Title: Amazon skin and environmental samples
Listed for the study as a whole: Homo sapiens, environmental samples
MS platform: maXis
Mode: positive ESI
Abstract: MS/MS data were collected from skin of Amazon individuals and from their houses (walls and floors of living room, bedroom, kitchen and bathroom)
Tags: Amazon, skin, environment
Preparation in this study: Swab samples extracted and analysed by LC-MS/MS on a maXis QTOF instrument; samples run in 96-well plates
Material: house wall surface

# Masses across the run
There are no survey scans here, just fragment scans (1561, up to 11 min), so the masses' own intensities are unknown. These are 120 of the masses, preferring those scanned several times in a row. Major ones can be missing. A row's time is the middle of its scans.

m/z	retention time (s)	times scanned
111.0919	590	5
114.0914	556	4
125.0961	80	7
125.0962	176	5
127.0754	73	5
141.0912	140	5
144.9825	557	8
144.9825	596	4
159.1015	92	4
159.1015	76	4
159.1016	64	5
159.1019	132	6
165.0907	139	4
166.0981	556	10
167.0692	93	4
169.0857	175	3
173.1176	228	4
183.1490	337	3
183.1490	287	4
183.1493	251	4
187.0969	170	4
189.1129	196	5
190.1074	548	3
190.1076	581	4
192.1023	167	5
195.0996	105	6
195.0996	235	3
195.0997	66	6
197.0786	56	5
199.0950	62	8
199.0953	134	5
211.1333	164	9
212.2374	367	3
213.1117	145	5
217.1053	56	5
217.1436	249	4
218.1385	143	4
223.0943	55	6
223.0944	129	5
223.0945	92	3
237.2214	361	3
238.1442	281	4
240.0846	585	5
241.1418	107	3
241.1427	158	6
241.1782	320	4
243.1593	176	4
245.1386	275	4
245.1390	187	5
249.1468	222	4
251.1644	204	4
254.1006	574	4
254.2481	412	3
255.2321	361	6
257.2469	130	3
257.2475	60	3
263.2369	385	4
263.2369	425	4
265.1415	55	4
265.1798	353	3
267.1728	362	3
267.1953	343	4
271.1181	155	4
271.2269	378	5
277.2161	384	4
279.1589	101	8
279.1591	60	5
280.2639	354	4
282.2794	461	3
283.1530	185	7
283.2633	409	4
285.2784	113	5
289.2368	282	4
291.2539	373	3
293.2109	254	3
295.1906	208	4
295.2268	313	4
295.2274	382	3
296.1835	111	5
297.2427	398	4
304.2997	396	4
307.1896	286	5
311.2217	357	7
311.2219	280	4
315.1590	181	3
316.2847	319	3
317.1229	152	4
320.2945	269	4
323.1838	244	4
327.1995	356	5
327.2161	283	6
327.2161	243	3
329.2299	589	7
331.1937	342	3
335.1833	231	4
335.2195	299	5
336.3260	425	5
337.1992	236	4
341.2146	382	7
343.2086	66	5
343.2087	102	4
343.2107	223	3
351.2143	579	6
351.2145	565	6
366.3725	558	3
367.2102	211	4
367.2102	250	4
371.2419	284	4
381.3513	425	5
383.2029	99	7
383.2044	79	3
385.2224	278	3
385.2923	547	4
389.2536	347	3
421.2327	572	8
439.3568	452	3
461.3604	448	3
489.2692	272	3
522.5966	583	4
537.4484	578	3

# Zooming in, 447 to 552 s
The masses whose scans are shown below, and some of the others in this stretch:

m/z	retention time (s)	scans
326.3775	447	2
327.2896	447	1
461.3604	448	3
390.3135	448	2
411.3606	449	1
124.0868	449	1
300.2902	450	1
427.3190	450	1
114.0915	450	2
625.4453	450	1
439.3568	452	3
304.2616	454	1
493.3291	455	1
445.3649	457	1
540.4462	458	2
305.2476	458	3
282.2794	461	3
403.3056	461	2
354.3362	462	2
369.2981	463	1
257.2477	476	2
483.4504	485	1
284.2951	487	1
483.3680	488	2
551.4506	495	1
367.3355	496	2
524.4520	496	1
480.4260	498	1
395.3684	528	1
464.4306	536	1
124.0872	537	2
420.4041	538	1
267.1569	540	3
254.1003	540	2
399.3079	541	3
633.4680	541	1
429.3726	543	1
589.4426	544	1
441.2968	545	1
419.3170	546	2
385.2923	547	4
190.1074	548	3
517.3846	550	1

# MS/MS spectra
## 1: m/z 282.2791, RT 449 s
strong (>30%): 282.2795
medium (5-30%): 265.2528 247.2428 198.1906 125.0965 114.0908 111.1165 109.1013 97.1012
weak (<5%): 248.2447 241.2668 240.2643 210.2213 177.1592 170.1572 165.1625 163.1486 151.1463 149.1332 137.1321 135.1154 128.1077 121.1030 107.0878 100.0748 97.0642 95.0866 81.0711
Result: Tentatively the lipid FA 18:1 amide (C18H35NO, [M+H]+). (p = 0.51).
Peak assignments:
- 282.2795 C18H36NO+ (precursor)
- 265.2528 C18H33O+ loss of NH3
- 247.2428 C18H31+ loss of H2O + NH3
- 210.2213 C14H28N+ loss of C4H8O
- 149.1332 C11H17+
- 137.1321 C10H17+ loss of C8H19NO
- 128.1077 C7H14NO+ loss of C11H22
- 125.0965 C8H13O+ loss of C10H23N
- 114.0908 C6H12NO+ loss of C12H24
- 111.1165 C8H15+ loss of C10H21NO
- 109.1013 C8H13+ loss of C10H23NO
- 100.0748 C5H10NO+ loss of C13H26
- 97.1012 C7H13+ loss of C11H23NO
- 97.0642 C6H9O+ loss of C12H27N

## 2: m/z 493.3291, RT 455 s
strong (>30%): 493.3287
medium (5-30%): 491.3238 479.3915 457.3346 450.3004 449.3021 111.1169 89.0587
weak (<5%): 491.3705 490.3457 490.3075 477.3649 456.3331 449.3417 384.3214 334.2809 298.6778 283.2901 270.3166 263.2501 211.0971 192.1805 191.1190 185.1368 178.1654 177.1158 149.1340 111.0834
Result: Tentative composition C30H46NaO4+.

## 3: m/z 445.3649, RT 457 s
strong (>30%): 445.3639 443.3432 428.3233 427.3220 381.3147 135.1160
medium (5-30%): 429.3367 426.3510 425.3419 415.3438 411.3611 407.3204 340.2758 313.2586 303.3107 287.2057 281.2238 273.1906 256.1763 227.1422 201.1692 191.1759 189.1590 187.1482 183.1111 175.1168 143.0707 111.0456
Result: Fragments with one fitting formula: 143.0707 C7H11O3+.

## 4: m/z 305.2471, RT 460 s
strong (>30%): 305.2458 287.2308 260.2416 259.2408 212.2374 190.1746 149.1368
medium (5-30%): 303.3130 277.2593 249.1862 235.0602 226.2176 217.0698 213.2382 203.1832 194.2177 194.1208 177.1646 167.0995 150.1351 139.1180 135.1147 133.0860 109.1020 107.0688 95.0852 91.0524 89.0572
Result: Ion formula C20H33O2+; adduct and structure open.

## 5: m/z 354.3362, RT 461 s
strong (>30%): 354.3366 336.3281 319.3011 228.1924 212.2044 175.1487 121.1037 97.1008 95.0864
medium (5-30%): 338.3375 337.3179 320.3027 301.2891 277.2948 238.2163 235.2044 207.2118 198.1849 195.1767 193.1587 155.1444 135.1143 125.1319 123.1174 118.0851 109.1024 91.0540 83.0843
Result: Tentative composition C22H44NO2+.

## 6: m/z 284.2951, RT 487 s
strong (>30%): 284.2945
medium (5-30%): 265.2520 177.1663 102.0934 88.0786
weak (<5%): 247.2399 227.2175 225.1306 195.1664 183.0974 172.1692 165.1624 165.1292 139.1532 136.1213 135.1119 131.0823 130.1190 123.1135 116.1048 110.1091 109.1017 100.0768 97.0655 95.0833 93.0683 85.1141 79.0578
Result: Tentative composition C18H38NO+.

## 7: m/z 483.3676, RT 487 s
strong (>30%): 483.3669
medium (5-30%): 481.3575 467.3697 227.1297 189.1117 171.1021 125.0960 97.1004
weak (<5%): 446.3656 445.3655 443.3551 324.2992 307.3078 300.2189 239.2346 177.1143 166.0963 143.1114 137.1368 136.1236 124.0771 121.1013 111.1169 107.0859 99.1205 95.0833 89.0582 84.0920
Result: Fragments with one fitting formula: 171.1021 C9H15O3+, 121.1013 C9H13+, 111.1169 C8H15+, 107.0859 C8H11+, 97.1004 C7H13+.

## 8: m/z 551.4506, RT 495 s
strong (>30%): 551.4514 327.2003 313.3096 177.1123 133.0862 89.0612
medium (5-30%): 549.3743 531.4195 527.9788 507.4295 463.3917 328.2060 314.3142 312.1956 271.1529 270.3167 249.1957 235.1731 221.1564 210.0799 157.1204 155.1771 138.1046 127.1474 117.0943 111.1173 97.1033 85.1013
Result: Tentative composition C30H63O8+.

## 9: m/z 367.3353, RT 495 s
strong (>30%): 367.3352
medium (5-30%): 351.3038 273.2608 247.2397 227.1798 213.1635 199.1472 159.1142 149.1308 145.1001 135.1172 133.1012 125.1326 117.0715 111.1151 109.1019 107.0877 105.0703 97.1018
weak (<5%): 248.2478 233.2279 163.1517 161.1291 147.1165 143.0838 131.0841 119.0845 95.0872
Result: Tentative composition C27H43+. (p = 0.77).
Peak assignments:
- 367.3352 C27H43+ (precursor)
- 351.3038 C26H39+ loss of CH4
- 233.2279 C17H29+ loss of C10H14
- 227.1798 C17H23+ loss of C10H20
- 213.1635 C16H21+ loss of C11H22
- 199.1472 C15H19+ loss of C12H24
- 147.1165 C11H15+
- 145.1001 C11H13+
- 135.1172 C10H15+
- 133.1012 C10H13+
- 125.1326 C9H17+
- 119.0845 C9H11+
- 109.1019 C8H13+
- 105.0703 C8H9+
- 97.1018 C7H13+

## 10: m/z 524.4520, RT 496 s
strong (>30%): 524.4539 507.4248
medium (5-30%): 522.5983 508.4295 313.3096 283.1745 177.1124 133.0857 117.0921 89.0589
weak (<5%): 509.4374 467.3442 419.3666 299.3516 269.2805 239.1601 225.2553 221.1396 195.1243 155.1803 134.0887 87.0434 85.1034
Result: Tentatively CCCCCCCCCCCCCCCCOCCOCCOCCOCCOCCOCCO or a related isomer (C28H58O7, [M+NH4]+). (p = 0.50). Class: Organooxygen compounds.
Peak assignments:
- 524.4539 C28H62NO7+ (precursor)
- 507.4248 C28H59O7+ loss of NH3
- 283.1745 C12H27O7+

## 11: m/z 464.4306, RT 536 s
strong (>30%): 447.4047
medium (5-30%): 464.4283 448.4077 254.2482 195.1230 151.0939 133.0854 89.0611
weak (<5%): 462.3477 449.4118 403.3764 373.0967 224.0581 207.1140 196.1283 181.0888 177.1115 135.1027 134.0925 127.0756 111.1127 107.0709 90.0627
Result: Tentatively 2-[2-[2-(2-octadecoxyethoxy)ethoxy]ethoxy]ethanol, CCCCCCCCCCCCCCCCCCOCCOCCOCCOCCO or a related isomer (C26H54O5, [M+NH4]+). (p = 0.53). Class: Organooxygen compounds.
Peak assignments:
- 464.4283 C26H58NO5+ (precursor)
- 447.4047 C26H55O5+ loss of NH3
- 254.2482 C16H32NO+
- 195.1230 C8H19O5+

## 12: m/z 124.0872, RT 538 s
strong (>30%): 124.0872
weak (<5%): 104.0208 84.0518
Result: Ion formula C6H10N3+; adduct and structure open. This scan alone may not settle the call.

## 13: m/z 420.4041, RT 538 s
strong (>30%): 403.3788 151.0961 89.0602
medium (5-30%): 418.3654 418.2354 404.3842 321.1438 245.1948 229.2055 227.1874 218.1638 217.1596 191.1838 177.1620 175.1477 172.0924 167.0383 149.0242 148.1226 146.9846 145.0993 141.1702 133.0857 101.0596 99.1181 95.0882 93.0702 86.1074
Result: Tentatively 2-[2-(2-octadecoxyethoxy)ethoxy]ethanol, CCCCCCCCCCCCCCCCCCOCCOCCOCCO or a related isomer (C24H50O4, [M+NH4]+). (p = 0.51).
Peak assignments:
- 403.3788 C24H51O4+ loss of NH3
- 175.1477 C13H19+
- 151.0961 C6H15O4+
- 101.0596 C5H9O2+
- 93.0702 C7H9+

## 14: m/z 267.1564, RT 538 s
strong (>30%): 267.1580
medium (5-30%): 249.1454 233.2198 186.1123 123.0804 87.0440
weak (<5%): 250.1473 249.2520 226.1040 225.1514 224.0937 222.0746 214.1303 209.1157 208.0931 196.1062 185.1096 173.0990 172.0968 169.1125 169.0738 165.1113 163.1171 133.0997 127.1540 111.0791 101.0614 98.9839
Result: Neutral losses: H2O to 249.1454. Fragments with one fitting formula: 87.0440 C4H7O2+. Candidate ion formulas, none certain: C10H23N2O6+, score 0.30.

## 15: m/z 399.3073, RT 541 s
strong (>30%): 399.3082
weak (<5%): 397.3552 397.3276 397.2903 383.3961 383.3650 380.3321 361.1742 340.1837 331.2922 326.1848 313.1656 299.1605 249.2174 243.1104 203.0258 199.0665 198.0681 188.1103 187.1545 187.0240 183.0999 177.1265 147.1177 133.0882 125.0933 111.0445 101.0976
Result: Fragments with one fitting formula: 147.1177 C11H15+, 111.0445 C6H7O2+.

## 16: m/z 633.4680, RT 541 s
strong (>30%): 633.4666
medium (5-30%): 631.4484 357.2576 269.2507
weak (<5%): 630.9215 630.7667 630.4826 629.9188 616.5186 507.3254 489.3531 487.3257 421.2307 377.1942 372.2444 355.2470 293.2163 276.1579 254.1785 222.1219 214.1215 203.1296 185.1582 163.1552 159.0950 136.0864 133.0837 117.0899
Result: Fragments with one fitting formula: 163.1552 C6H19N4O+, 136.0864 C7H10N3+.

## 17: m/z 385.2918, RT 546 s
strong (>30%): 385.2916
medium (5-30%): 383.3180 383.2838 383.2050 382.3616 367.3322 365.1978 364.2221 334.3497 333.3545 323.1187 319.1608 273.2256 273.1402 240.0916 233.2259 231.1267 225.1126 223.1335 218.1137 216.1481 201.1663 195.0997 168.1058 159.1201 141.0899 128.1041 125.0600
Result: Fragments with one fitting formula: 125.0600 C7H9O2+.

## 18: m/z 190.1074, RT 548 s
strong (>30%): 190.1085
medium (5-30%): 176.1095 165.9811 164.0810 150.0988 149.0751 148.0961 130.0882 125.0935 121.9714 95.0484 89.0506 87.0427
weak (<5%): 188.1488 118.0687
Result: Tentative composition C8H16NO4+.

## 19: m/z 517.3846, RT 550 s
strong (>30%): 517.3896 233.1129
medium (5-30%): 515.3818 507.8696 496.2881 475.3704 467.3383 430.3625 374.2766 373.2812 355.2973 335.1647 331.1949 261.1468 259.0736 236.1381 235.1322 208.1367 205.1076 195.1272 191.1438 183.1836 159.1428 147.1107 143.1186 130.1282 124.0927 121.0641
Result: Fragments with one fitting formula: 143.1186 C7H15N2O+.

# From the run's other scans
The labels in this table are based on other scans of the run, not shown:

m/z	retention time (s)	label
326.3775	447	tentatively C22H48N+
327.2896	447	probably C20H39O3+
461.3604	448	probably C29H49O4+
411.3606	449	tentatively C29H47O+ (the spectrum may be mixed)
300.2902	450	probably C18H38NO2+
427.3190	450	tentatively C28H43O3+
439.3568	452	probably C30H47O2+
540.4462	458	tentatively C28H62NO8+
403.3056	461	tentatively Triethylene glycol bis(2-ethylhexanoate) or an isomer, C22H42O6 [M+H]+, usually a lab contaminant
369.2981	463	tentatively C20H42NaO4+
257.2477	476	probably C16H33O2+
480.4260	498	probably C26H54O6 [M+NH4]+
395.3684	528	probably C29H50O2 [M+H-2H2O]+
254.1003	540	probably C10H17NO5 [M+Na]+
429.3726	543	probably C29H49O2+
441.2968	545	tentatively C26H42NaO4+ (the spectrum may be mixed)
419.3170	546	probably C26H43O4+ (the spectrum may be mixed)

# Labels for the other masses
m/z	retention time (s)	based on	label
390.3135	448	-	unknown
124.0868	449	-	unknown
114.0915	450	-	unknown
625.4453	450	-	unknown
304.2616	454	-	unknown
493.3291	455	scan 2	tentatively C30H46NaO4+
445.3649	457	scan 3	unknown
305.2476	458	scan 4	probably C20H33O2+
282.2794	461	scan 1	tentatively FA 18:1 amide, C18H35NO [M+H]+, usually a lab contaminant
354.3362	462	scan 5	tentatively C22H44NO2+
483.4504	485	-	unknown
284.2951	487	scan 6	tentatively C18H38NO+
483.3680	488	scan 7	unknown
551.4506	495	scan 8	tentatively C30H63O8+
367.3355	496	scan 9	tentatively C27H43+
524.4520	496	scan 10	tentatively CCCCCCCCCCCCCCCCOCCOCCOCCOCCOCCOCCO or an isomer, C28H58O7 [M+NH4]+, usually a lab contaminant
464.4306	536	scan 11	tentatively 2-[2-[2-(2-octadecoxyethoxy)ethoxy]ethoxy]ethanol or an isomer, C26H54O5 [M+NH4]+, usually a lab contaminant
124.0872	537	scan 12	probably C6H10N3+
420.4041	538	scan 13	tentatively 2-[2-(2-octadecoxyethoxy)ethoxy]ethanol or an isomer, C24H50O4 [M+NH4]+, usually a lab contaminant
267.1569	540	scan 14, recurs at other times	unknown (perhaps background, or a peak's tail)
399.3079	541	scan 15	unknown
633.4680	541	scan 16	unknown
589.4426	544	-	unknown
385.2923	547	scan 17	unknown
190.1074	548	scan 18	tentatively C8H16NO4+
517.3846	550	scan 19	unknown